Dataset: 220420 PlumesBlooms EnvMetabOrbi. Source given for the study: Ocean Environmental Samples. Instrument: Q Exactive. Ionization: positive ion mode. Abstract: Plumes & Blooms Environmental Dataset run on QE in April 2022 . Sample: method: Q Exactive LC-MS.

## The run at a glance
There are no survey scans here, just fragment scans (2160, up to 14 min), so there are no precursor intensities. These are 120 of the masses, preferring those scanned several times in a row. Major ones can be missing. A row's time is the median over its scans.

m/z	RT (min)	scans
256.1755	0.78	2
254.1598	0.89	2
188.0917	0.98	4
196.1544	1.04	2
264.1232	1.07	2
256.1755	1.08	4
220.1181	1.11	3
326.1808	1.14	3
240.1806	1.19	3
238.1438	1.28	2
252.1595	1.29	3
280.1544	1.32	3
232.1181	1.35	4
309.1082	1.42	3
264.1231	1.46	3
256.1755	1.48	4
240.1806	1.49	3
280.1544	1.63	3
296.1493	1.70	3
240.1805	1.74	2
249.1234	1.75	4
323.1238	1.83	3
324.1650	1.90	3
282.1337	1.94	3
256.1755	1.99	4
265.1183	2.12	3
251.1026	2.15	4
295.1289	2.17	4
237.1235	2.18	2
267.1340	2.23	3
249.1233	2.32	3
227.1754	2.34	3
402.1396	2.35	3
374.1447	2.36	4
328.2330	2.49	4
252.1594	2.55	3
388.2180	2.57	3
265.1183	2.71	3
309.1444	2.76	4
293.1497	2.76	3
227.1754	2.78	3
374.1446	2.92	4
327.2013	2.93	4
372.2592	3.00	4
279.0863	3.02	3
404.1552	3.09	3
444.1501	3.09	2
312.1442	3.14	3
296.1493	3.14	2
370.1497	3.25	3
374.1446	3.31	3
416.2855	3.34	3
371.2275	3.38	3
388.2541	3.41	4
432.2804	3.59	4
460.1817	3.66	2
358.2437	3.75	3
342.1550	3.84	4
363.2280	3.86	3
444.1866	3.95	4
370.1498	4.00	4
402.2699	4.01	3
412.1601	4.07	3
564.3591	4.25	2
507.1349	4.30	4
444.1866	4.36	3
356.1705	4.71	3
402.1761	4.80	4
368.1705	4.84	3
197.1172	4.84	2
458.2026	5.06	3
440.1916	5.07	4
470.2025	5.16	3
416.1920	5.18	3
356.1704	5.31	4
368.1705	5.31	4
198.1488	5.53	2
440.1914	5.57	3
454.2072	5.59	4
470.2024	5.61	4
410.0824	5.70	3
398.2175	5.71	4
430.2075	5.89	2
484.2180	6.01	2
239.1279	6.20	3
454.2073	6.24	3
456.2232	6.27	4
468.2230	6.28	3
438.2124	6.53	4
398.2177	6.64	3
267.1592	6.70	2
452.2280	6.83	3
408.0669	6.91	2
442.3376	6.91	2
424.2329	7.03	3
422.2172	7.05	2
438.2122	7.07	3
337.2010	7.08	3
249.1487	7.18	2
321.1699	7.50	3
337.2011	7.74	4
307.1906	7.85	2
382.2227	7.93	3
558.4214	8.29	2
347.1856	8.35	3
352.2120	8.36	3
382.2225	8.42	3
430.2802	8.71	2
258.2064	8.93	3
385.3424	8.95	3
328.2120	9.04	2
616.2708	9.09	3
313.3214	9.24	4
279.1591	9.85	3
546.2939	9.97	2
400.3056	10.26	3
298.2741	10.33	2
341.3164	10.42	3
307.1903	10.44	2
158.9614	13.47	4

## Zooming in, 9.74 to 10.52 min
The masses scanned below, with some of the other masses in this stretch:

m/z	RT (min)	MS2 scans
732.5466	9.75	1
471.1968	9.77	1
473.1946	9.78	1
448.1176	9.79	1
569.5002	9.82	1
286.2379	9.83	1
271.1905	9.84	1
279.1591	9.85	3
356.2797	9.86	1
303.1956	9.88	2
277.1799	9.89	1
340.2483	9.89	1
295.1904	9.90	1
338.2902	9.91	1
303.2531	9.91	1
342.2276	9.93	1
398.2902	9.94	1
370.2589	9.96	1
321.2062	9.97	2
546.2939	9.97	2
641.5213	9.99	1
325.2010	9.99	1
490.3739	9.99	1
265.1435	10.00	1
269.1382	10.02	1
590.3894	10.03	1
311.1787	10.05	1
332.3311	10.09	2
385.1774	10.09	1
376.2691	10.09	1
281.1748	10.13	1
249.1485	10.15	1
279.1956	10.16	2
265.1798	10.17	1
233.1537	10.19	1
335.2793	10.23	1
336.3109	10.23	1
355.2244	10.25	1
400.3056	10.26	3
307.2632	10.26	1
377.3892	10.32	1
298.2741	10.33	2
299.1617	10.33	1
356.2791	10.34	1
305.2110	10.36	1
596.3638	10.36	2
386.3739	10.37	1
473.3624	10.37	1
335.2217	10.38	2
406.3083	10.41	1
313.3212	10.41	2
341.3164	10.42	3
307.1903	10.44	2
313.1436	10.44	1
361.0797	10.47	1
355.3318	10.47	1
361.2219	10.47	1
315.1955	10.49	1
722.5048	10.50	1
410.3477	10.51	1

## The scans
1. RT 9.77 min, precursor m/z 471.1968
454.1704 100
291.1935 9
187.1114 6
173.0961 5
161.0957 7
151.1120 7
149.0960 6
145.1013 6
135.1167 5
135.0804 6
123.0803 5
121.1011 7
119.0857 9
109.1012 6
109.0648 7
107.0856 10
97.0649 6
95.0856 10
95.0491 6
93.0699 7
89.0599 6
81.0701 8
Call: Mass differences fit NH3 to 454.1704. Tentative formulas, best first: C21H31N2O10+, score 0.83; C25H29ClFN4O2+, score 0.16. The first would be C21H27NO10 as [M+NH4]+. Under C21H31N2O10+: fragment formulas: 454.1704 C21H28NO10+, 187.1114 C13H15O+, 173.0961 C12H13O+, 161.0957 C11H13O+, 151.1120 C10H15O+, 149.0960 C10H13O+, 145.1013 C11H13+, 135.1167 C10H15+, 135.0804 C9H11O+, 123.0803 C8H11O+, 121.1011 C9H13+, 119.0857 C9H11+, 109.1012 C8H13+, 109.0648 C7H9O+, 107.0856 C8H11+, 97.0649 C6H9O+, 95.0856 C7H11+, 95.0491 C6H7O+, 93.0699 C7H9+, 89.0599 C4H9O2+, 81.0701 C6H9+.

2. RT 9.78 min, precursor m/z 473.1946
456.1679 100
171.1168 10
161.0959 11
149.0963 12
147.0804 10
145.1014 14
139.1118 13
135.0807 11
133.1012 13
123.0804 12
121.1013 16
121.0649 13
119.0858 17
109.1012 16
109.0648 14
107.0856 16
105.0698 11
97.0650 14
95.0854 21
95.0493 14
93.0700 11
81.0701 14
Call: Mass differences fit NH3 to 456.1679. Tentative formulas, best first: C21H33N2O8S+, score 0.64; C28H26N4NaO2+, score 0.22; C24H30ClN4O4+, score 0.11. The first would be C21H29NO8S as [M+NH4]+. Under C21H33N2O8S+: assigned ions: 456.1679 C21H30NO8S+, 171.1168 C13H15+, 161.0959 C11H13O+, 149.0963 C10H13O+, 147.0804 C10H11O+, 145.1014 C11H13+, 139.1118 C9H15O+, 135.0807 C9H11O+, 133.1012 C10H13+, 123.0804 C8H11O+, 121.1013 C9H13+, 121.0649 C8H9O+, 119.0858 C9H11+, 109.1012 C8H13+, 109.0648 C7H9O+, 107.0856 C8H11+, 105.0698 C8H9+, 97.0650 C6H9O+, 95.0854 C7H11+, 95.0493 C6H7O+, 93.0700 C7H9+, 81.0701 C6H9+.

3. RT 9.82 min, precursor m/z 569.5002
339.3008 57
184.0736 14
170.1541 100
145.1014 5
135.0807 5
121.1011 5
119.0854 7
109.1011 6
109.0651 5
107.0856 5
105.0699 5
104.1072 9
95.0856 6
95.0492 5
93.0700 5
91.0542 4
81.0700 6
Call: By mass alone: 170.1541 C10H20NO+, 145.1014 C11H13+, 135.0807 C9H11O+, 119.0854 C9H11+, 109.1011 C8H13+, 104.1072 C5H14NO+, 95.0856 C7H11+, 95.0492 C6H7O+, 81.0700 C6H9+. Tentative formulas, best first: C32H65N4O4+, score 0.46.

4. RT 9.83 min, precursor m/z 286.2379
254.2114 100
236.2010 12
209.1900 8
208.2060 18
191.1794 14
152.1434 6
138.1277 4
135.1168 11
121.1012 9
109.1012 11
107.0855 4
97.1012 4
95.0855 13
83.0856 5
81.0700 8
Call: Composition C16H32NO3+; not identified further. Estimated probability 1.00.
Peak formulas, by exact mass:
- m/z 81.0700 C6H9+
- m/z 83.0856 C6H11+
- m/z 95.0855 C7H11+
- m/z 97.1012 C7H13+
- m/z 107.0855 C8H11+
- m/z 109.1012 C8H13+
- m/z 121.1012 C9H13+
- m/z 135.1168 C10H15+
- m/z 138.1277 C9H16N+
- m/z 152.1434 C10H18N+
- m/z 191.1794 C14H23+
- m/z 208.2060 C14H26N+ (C2H6O3 lost)
- m/z 209.1900 C14H25O+ (C2H7NO2 lost)
- m/z 236.2010 C15H26NO+
- m/z 254.2114 C15H28NO2+ (CH4O lost)

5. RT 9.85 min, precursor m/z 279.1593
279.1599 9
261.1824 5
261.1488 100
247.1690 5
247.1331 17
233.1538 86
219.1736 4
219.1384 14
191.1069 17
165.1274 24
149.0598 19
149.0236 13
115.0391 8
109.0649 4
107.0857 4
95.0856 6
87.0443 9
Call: C16H23O4+; most likely C16H22O4 as [M+H]+. No structure assigned. Estimated probability 0.99.
Peak formulas, by exact mass:
- m/z 87.0443 C4H7O2+
- m/z 95.0856 C7H11+
- m/z 107.0857 C8H11+
- m/z 109.0649 C7H9O+
- m/z 115.0391 C5H7O3+
- m/z 149.0236 C8H5O3+
- m/z 149.0598 C9H9O2+
- m/z 165.1274 C11H17O+
- m/z 191.1069 C12H15O2+ (C4H8O2 lost)
- m/z 219.1384 C14H19O2+ (C2H4O2 lost)
- m/z 233.1538 C15H21O2+ (CH2O2 lost)
- m/z 247.1331 C15H19O3+ (CH4O lost)
- m/z 261.1488 C16H21O3+ (H2O lost)
- m/z 279.1599 precursor

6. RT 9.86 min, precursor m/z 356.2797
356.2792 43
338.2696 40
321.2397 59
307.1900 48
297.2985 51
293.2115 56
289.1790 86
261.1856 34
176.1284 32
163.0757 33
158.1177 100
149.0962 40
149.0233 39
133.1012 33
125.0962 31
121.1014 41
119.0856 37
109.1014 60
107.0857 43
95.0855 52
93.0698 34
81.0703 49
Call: Composition C20H38NO4+; not identified further. Estimated probability 0.95.
Peak formulas, by exact mass:
- m/z 81.0703 C6H9+
- m/z 93.0698 C7H9+
- m/z 95.0855 C7H11+
- m/z 107.0857 C8H11+
- m/z 109.1014 C8H13+
- m/z 119.0856 C9H11+
- m/z 121.1014 C9H13+
- m/z 125.0962 C8H13O+
- m/z 133.1012 C10H13+
- m/z 149.0962 C10H13O+
- m/z 158.1177 C8H16NO2+
- m/z 163.0757 C10H11O2+
- m/z 176.1284 C8H18NO3+
- m/z 261.1856 C17H25O2+
- m/z 293.2115 C18H29O3+
- m/z 338.2696 C20H36NO3+ (H2O lost)
- m/z 356.2792 precursor

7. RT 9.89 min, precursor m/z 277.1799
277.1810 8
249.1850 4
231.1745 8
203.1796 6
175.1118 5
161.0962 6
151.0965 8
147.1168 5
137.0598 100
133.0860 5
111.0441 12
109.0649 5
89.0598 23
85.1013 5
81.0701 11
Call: Composition C17H25O3+; not identified further. Estimated probability 1.00.
Peak formulas, by exact mass:
- m/z 81.0701 C6H9+
- m/z 85.1013 C6H13+
- m/z 109.0649 C7H9O+
- m/z 111.0441 C6H7O2+
- m/z 137.0598 C8H9O2+
- m/z 147.1168 C11H15+
- m/z 161.0962 C11H13O+
- m/z 175.1118 C12H15O+
- m/z 203.1796 C15H23+ (C2H2O3 lost)
- m/z 231.1745 C16H23O+ (CH2O2 lost)
- m/z 249.1850 C16H25O2+ (CO lost)
- m/z 277.1810 precursor

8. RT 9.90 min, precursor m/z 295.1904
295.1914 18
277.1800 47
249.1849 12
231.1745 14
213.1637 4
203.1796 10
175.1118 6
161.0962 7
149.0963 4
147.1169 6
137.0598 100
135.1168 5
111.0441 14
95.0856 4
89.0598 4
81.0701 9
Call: Composition C17H27O4+; not identified further. Estimated probability 0.99.
Peak formulas, by exact mass:
- m/z 81.0701 C6H9+
- m/z 95.0856 C7H11+
- m/z 111.0441 C6H7O2+
- m/z 135.1168 C10H15+
- m/z 137.0598 C8H9O2+
- m/z 147.1169 C11H15+
- m/z 149.0963 C10H13O+
- m/z 161.0962 C11H13O+
- m/z 175.1118 C12H15O+
- m/z 203.1796 C15H23+ (C2H4O4 lost)
- m/z 213.1637 C16H21+
- m/z 231.1745 C16H23O+ (CH2O2 + H2O lost)
- m/z 249.1849 C16H25O2+ (CH2O2 lost)
- m/z 277.1800 C17H25O3+ (H2O lost)
- m/z 295.1914 precursor

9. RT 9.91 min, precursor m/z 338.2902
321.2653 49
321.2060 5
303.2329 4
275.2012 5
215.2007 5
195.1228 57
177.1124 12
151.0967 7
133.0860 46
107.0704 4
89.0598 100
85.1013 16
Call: C17H40NO5+; most likely C17H36O5 as [M+NH4]+. No structure assigned. Estimated probability 0.98. Likely class: Organooxygen compounds.
Structure candidates for C17H36O5 [M+NH4]+, most likely first:
- 2-[2-[2-(2-nonoxyethoxy)ethoxy]ethoxy]ethanol, CCCCCCCCCOCCOCCOCCOCCO: 34%
- 2-[2-[2-[2-(7-methyloctoxy)ethoxy]ethoxy]ethoxy]ethanol, CC(C)CCCCCCOCCOCCOCCOCCO: 6%
- something else: 60%
Peak formulas, by exact mass:
- m/z 85.1013 C6H13+
- m/z 107.0704 C4H11O3+
- m/z 151.0967 C6H15O4+
- m/z 195.1228 C8H19O5+

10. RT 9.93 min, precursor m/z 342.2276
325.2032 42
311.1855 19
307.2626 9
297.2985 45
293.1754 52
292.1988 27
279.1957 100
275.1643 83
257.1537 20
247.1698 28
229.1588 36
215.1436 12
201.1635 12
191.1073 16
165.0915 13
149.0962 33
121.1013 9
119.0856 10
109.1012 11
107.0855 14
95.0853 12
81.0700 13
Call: C18H32NO5+; most likely C18H28O5 as [M+NH4]+. No structure assigned. Estimated probability 0.97.
Peak formulas, by exact mass:
- m/z 81.0700 C6H9+
- m/z 95.0853 C7H11+
- m/z 107.0855 C8H11+
- m/z 109.1012 C8H13+
- m/z 119.0856 C9H11+
- m/z 121.1013 C9H13+
- m/z 149.0962 C10H13O+
- m/z 165.0915 C10H13O2+
- m/z 201.1635 C15H21+
- m/z 215.1436 C15H19O+
- m/z 229.1588 C16H21O+
- m/z 247.1698 C16H23O2+
- m/z 257.1537 C17H21O2+
- m/z 275.1643 C17H23O3+
- m/z 279.1957 C17H27O3+ (CH5NO2 lost)
- m/z 293.1754 C17H25O4+
- m/z 311.1855 C17H27O5+ (CH5N lost)

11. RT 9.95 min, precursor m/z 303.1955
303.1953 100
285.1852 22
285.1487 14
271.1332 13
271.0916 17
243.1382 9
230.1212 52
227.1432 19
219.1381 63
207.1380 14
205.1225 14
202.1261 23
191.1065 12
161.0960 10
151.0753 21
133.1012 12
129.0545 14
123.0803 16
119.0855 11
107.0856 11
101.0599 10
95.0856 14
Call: Composition C19H27O3+; not identified further. Estimated probability 1.00.
Peak formulas, by exact mass:
- m/z 95.0856 C7H11+
- m/z 101.0599 C5H9O2+
- m/z 107.0856 C8H11+
- m/z 119.0855 C9H11+
- m/z 123.0803 C8H11O+
- m/z 129.0545 C6H9O3+
- m/z 133.1012 C10H13+
- m/z 151.0753 C9H11O2+
- m/z 161.0960 C11H13O+
- m/z 191.1065 C12H15O2+
- m/z 205.1225 C13H17O2+ (C6H10O lost)
- m/z 207.1380 C13H19O2+ (C6H8O lost)
- m/z 219.1381 C14H19O2+ (C5H8O lost)
- m/z 227.1432 C16H19O+ (C3H8O2 lost)
- m/z 243.1382 C16H19O2+ (C3H8O lost)
- m/z 285.1852 C19H25O2+ (H2O lost)
- m/z 303.1953 precursor

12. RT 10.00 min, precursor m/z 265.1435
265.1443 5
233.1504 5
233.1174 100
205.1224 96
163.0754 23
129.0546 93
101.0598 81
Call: C15H21O4+; most likely C15H20O4 as [M+H]+. No structure assigned. Estimated probability 0.99.
Peak formulas, by exact mass:
- m/z 101.0598 C5H9O2+
- m/z 129.0546 C6H9O3+
- m/z 163.0754 C10H11O2+
- m/z 205.1224 C13H17O2+ (C2H4O2 lost)
- m/z 233.1174 C14H17O3+ (CH4O lost)
- m/z 265.1443 precursor

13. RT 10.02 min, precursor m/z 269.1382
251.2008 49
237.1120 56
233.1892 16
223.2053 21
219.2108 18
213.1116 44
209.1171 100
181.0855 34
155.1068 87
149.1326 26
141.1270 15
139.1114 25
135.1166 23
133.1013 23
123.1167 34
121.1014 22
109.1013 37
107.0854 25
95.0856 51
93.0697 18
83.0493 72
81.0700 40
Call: C14H21O5+; most likely C14H20O5 as [M+H]+. No structure assigned. Estimated probability 0.94.
Peak formulas, by exact mass:
- m/z 81.0700 C6H9+
- m/z 83.0493 C5H7O+
- m/z 93.0697 C7H9+
- m/z 95.0856 C7H11+
- m/z 107.0854 C8H11+
- m/z 109.1013 C8H13+
- m/z 121.1014 C9H13+
- m/z 123.1167 C9H15+
- m/z 133.1013 C10H13+
- m/z 135.1166 C10H15+
- m/z 139.1114 C9H15O+
- m/z 141.1270 C9H17O+
- m/z 149.1326 C11H17+
- m/z 155.1068 C9H15O2+
- m/z 181.0855 C10H13O3+ (C4H8O2 lost)
- m/z 209.1171 C12H17O3+ (C2H4O2 lost)
- m/z 213.1116 C11H17O4+ (C3H4O lost)
- m/z 237.1120 C13H17O4+ (CH4O lost)

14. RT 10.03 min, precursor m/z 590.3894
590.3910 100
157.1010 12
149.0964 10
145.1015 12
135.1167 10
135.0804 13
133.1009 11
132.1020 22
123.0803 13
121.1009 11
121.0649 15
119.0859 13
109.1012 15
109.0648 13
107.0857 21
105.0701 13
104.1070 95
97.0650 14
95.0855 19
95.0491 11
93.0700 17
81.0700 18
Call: Tentative formulas, best first: C30H56NO10+, score 0.69. Under C30H56NO10+: fragments: 157.1010 C12H13+, 149.0964 C10H13O+, 145.1015 C11H13+, 135.1167 C10H15+, 135.0804 C9H11O+, 133.1009 C10H13+, 123.0803 C8H11O+, 121.1009 C9H13+, 121.0649 C8H9O+, 119.0859 C9H11+, 109.1012 C8H13+, 109.0648 C7H9O+, 107.0857 C8H11+, 105.0701 C8H9+, 97.0650 C6H9O+, 95.0855 C7H11+, 95.0491 C6H7O+, 93.0700 C7H9+, 81.0700 C6H9+.

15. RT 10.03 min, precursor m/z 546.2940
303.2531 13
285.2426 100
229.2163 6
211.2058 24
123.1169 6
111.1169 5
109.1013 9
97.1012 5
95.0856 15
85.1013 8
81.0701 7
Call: Tentatively the lipid SQMG 14:0 (C23H44O11S, [M+NH4]+). Estimated probability 0.67.
Peak formulas, by exact mass:
- m/z 81.0701 C6H9+
- m/z 85.1013 C6H13+
- m/z 95.0856 C7H11+
- m/z 97.1012 C7H13+
- m/z 109.1013 C8H13+
- m/z 111.1169 C8H15+
- m/z 123.1169 C9H15+
- m/z 211.2058 C14H27O+
- m/z 229.2163 C14H29O2+
- m/z 285.2426 C17H33O3+
- m/z 303.2531 C17H35O4+

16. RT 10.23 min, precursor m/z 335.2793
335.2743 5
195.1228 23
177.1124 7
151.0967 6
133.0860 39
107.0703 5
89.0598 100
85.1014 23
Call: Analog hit: Tetraethyleneglycol monobutyl ether | CCCCOCCOCCOCCOCCO | [M+H]+ | delta +84.0939 | +C6H12. 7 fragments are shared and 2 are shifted. Likely C18H38O5, observed as [M+H]+. The scaffold is a hypothesis.
Peak formulas, by exact mass:
- m/z 107.0703 C4H11O3+
- m/z 151.0967 C6H15O4+
- m/z 195.1228 C8H19O5+

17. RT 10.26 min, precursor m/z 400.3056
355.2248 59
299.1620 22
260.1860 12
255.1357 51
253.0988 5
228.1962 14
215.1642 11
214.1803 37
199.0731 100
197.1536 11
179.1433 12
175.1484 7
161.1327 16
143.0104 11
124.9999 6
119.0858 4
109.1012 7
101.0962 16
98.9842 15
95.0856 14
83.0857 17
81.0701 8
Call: Ion formula probably C22H42NO5+. Some main peaks are unassigned, so the spectrum may be mixed.

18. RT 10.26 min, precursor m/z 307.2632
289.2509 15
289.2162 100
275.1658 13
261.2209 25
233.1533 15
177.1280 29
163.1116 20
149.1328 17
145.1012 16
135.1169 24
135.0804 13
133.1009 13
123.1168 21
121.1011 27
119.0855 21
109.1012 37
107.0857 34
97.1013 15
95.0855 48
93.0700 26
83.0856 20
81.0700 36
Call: C20H35O2+; most likely C20H34O2 as [M+H]+. No structure assigned. Estimated probability 0.71.
Peak formulas, by exact mass:
- m/z 81.0700 C6H9+
- m/z 83.0856 C6H11+
- m/z 93.0700 C7H9+
- m/z 95.0855 C7H11+
- m/z 97.1013 C7H13+
- m/z 107.0857 C8H11+
- m/z 109.1012 C8H13+
- m/z 119.0855 C9H11+
- m/z 121.1011 C9H13+
- m/z 123.1168 C9H15+
- m/z 133.1009 C10H13+
- m/z 135.0804 C9H11O+
- m/z 135.1169 C10H15+
- m/z 145.1012 C11H13+
- m/z 149.1328 C11H17+
- m/z 163.1116 C11H15O+
- m/z 177.1280 C12H17O+
- m/z 261.2209 C18H29O+ (C2H6O lost)

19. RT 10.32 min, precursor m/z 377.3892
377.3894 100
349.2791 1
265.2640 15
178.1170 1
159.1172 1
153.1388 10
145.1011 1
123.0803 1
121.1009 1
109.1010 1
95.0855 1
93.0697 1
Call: Composition C25H49N2+; not identified further. Estimated probability 1.00. Likely class: Azoles.
Peak formulas, by exact mass:
- m/z 93.0697 C7H9+
- m/z 95.0855 C7H11+
- m/z 109.1010 C8H13+
- m/z 121.1009 C9H13+
- m/z 145.1011 C11H13+
- m/z 153.1388 C9H17N2+
- m/z 159.1172 C12H15+
- m/z 265.2640 C17H33N2+
- m/z 377.3894 precursor

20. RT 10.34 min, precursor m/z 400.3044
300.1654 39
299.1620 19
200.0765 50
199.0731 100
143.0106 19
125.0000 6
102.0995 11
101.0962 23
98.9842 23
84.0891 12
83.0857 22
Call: By mass alone: 101.0962 C6H13O+, 83.0857 C6H11+.

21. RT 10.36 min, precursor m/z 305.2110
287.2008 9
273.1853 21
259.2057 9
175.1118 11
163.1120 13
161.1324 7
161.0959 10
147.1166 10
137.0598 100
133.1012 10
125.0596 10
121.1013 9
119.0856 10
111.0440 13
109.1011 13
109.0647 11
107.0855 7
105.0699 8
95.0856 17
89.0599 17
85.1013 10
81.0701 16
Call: Composition C19H29O3+; not identified further. Estimated probability 0.98.
Peak formulas, by exact mass:
- m/z 81.0701 C6H9+
- m/z 85.1013 C6H13+
- m/z 95.0856 C7H11+
- m/z 105.0699 C8H9+
- m/z 107.0855 C8H11+
- m/z 109.0647 C7H9O+
- m/z 109.1011 C8H13+
- m/z 111.0440 C6H7O2+
- m/z 119.0856 C9H11+
- m/z 121.1013 C9H13+
- m/z 125.0596 C7H9O2+
- m/z 133.1012 C10H13+
- m/z 137.0598 C8H9O2+
- m/z 147.1166 C11H15+
- m/z 161.0959 C11H13O+
- m/z 161.1324 C12H17+
- m/z 163.1120 C11H15O+
- m/z 175.1118 C12H15O+
- m/z 259.2057 C18H27O+ (CH2O2 lost)
- m/z 273.1853 C18H25O2+ (CH4O lost)
- m/z 287.2008 C19H27O2+ (H2O lost)

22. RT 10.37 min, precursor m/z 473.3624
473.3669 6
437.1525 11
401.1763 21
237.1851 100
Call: Composition C30H49O4+; not identified further. Estimated probability 0.99.
Peak formulas, by exact mass:
- m/z 237.1851 C15H25O2+
- m/z 473.3669 precursor

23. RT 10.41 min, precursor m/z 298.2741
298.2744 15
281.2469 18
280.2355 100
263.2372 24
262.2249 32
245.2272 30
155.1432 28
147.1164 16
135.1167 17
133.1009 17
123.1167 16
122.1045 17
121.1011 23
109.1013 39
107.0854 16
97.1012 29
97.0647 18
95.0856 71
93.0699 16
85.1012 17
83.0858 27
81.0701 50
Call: Composition C18H36NO2+; not identified further. Estimated probability 1.00. Likely class: Fatty Acyls.
Peak formulas, by exact mass:
- m/z 81.0701 C6H9+
- m/z 83.0858 C6H11+
- m/z 85.1012 C6H13+
- m/z 93.0699 C7H9+
- m/z 95.0856 C7H11+
- m/z 97.0647 C6H9O+
- m/z 97.1012 C7H13+
- m/z 107.0854 C8H11+
- m/z 109.1013 C8H13+
- m/z 121.1011 C9H13+
- m/z 123.1167 C9H15+
- m/z 133.1009 C10H13+
- m/z 135.1167 C10H15+
- m/z 147.1164 C11H15+
- m/z 155.1432 C10H19O+
- m/z 245.2272 C18H29+ (2 H2O + NH3 lost)
- m/z 263.2372 C18H31O+ (H2O + NH3 lost)
- m/z 281.2469 C18H33O2+ (NH3 lost)
- m/z 298.2744 precursor

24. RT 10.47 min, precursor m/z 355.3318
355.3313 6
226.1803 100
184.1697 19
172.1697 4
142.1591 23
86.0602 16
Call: C21H43N2O2+; most likely C21H42N2O2 as [M+H]+. No structure assigned. Estimated probability 0.90. Likely class: Carboxylic acids and derivatives.
Peak formulas, by exact mass:
- m/z 86.0602 C4H8NO+
- m/z 142.1591 C9H20N+
- m/z 172.1697 C10H22NO+
- m/z 184.1697 C11H22NO+
- m/z 226.1803 C13H24NO2+
- m/z 355.3313 precursor

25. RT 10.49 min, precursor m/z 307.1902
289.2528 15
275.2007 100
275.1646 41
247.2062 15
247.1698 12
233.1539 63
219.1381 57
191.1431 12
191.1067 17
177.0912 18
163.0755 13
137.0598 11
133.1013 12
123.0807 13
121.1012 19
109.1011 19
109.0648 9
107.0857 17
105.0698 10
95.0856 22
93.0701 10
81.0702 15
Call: Composition C18H27O4+; not identified further. Estimated probability 0.99.
Peak formulas, by exact mass:
- m/z 81.0702 C6H9+
- m/z 93.0701 C7H9+
- m/z 95.0856 C7H11+
- m/z 105.0698 C8H9+
- m/z 107.0857 C8H11+
- m/z 109.0648 C7H9O+
- m/z 109.1011 C8H13+
- m/z 121.1012 C9H13+
- m/z 123.0807 C8H11O+
- m/z 133.1013 C10H13+
- m/z 137.0598 C8H9O2+
- m/z 163.0755 C10H11O2+
- m/z 177.0912 C11H13O2+
- m/z 191.1067 C12H15O2+
- m/z 191.1431 C13H19O+
- m/z 219.1381 C14H19O2+ (C4H8O2 lost)
- m/z 233.1539 C15H21O2+ (C3H6O2 lost)
- m/z 247.1698 C16H23O2+ (C2H4O2 lost)
- m/z 275.1646 C17H23O3+ (CH4O lost)

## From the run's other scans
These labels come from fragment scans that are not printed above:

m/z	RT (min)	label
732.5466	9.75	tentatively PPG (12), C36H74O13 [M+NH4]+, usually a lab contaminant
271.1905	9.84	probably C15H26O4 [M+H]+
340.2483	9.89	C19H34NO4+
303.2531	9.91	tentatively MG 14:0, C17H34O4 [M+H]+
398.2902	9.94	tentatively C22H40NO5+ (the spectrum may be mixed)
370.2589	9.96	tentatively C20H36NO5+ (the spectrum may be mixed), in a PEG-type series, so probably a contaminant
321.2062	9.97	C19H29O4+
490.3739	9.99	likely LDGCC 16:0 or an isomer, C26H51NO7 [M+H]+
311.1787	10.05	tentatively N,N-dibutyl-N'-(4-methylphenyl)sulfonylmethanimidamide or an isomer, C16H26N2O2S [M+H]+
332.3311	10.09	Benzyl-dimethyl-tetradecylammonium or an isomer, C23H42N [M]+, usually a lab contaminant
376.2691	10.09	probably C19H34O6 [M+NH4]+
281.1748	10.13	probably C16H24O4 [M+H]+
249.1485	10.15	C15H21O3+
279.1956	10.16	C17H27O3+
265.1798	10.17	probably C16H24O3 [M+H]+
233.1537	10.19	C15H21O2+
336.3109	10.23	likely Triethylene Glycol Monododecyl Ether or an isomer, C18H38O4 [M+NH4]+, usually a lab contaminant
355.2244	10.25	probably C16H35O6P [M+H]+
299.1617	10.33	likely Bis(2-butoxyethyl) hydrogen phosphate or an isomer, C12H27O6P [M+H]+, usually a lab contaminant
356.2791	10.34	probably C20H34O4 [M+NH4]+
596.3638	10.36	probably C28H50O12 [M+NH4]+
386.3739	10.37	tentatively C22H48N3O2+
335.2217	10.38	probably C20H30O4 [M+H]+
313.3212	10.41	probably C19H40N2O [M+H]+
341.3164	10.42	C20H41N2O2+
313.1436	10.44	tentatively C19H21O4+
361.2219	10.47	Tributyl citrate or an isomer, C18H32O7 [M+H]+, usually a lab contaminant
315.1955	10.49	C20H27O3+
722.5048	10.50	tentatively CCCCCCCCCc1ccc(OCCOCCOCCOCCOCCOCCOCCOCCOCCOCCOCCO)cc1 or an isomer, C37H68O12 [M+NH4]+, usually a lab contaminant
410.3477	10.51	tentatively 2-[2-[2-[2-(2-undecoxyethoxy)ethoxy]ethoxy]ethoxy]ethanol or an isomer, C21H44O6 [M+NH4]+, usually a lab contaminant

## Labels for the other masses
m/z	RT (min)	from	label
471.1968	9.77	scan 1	unknown
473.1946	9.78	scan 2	unknown
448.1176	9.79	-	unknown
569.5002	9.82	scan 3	unknown
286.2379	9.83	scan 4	C16H32NO3+
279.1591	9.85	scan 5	probably C16H22O4 [M+H]+
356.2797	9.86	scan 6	C20H38NO4+
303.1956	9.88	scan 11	C19H27O3+
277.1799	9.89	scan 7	C17H25O3+
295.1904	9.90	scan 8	C17H27O4+
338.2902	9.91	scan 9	probably C17H36O5 [M+NH4]+
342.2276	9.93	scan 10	probably C18H28O5 [M+NH4]+
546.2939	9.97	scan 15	tentatively SQMG 14:0, C23H44O11S [M+NH4]+
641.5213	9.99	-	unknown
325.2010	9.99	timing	probably [M+H]+ of the molecule that gives 342.2276 (C18H28O5)
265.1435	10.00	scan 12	probably C15H20O4 [M+H]+
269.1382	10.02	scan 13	probably C14H20O5 [M+H]+
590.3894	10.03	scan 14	unknown
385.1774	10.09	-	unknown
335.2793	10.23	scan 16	probably C18H38O5 [M+H]+
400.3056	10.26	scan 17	tentatively C22H42NO5+ (the spectrum may be mixed)
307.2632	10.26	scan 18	probably C20H34O2 [M+H]+
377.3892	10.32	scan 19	C25H49N2+
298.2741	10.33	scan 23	C18H36NO2+
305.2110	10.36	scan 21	C19H29O3+
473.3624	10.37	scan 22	C30H49O4+
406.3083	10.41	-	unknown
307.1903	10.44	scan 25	C18H27O4+
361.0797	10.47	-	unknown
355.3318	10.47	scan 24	probably C21H42N2O2 [M+H]+

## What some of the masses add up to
- At 9.93 min, 2 masses probably come from one molecule, C18H28O5: 342.2276 [M+NH4]+ and 325.2010 [M+H]+.